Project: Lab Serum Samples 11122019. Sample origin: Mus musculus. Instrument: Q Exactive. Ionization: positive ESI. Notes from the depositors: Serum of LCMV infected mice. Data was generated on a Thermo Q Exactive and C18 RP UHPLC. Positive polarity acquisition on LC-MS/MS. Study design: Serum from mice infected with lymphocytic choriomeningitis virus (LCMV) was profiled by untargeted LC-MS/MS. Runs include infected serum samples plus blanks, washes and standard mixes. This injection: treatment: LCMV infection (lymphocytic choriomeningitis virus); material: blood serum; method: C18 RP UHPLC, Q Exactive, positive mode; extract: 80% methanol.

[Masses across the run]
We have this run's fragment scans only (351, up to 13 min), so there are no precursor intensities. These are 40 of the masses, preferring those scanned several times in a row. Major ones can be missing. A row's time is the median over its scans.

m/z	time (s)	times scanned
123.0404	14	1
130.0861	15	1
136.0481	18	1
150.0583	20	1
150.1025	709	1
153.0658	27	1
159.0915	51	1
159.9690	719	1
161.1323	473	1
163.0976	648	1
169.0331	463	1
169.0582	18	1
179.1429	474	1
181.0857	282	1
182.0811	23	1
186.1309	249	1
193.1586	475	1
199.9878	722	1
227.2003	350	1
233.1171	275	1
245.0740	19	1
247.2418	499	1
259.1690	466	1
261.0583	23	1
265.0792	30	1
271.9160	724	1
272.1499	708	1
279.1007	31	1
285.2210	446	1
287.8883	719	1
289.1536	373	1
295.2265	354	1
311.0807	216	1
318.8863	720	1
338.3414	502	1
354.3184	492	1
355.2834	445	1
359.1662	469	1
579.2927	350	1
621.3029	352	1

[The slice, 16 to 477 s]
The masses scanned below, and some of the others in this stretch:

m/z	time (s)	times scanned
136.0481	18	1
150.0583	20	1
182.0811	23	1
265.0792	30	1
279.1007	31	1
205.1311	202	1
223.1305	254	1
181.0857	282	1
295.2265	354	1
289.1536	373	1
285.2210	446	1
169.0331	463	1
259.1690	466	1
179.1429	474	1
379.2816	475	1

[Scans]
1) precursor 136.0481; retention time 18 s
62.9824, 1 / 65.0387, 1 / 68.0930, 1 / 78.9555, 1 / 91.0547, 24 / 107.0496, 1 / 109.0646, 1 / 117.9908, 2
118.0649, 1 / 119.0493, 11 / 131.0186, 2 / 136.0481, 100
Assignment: Ion formula probably C4H7N3NaO+. Another ion of the same compound would help confirm this.

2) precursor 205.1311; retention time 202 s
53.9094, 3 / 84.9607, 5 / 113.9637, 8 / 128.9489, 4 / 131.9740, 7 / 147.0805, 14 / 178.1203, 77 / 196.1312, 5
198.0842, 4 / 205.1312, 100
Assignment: Ion formula probably C10H18N2NaO+. A better scan would help confirm this. (p = 0.77).
Peak formulas, by exact mass: 205.1312 C10H18N2NaO+ precursor; 178.1203 C9H17NNaO+ (HCN lost)

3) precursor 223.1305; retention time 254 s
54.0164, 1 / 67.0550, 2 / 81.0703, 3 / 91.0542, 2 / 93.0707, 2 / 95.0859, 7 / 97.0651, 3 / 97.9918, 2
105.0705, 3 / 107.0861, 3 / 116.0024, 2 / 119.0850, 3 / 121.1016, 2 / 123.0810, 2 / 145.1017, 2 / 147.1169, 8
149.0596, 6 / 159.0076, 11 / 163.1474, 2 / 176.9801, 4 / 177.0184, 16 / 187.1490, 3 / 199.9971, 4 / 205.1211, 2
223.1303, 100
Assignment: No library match. Formula: undetermined. Neutral losses: H2O to 205.1211. By mass alone: 97.0651 C6H9O+, 95.0859 C7H11+, 81.0703 C6H9+.

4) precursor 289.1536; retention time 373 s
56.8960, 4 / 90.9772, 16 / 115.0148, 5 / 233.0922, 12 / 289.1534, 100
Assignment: Ion formula probably C12H27NaO4P+.

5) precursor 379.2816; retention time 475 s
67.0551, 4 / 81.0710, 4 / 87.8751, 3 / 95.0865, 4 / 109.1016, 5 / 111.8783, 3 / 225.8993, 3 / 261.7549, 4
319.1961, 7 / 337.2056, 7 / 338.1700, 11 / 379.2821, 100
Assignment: Ion formula C21H40NaO4+; adduct and structure open. Another ion of the same compound would help confirm this.

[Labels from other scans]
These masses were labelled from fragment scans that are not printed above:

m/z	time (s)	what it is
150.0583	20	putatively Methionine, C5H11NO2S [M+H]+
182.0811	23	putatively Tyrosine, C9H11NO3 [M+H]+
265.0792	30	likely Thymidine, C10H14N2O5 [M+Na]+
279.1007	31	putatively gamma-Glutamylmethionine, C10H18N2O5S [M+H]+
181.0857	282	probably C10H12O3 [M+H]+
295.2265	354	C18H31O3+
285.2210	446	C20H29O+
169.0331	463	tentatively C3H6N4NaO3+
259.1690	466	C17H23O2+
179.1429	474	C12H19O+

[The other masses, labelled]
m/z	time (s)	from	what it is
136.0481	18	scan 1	tentatively C4H7N3NaO+
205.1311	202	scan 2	tentatively C10H18N2NaO+
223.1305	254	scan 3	unknown
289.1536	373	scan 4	tentatively C12H27NaO4P+
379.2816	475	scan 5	probably C21H40NaO4+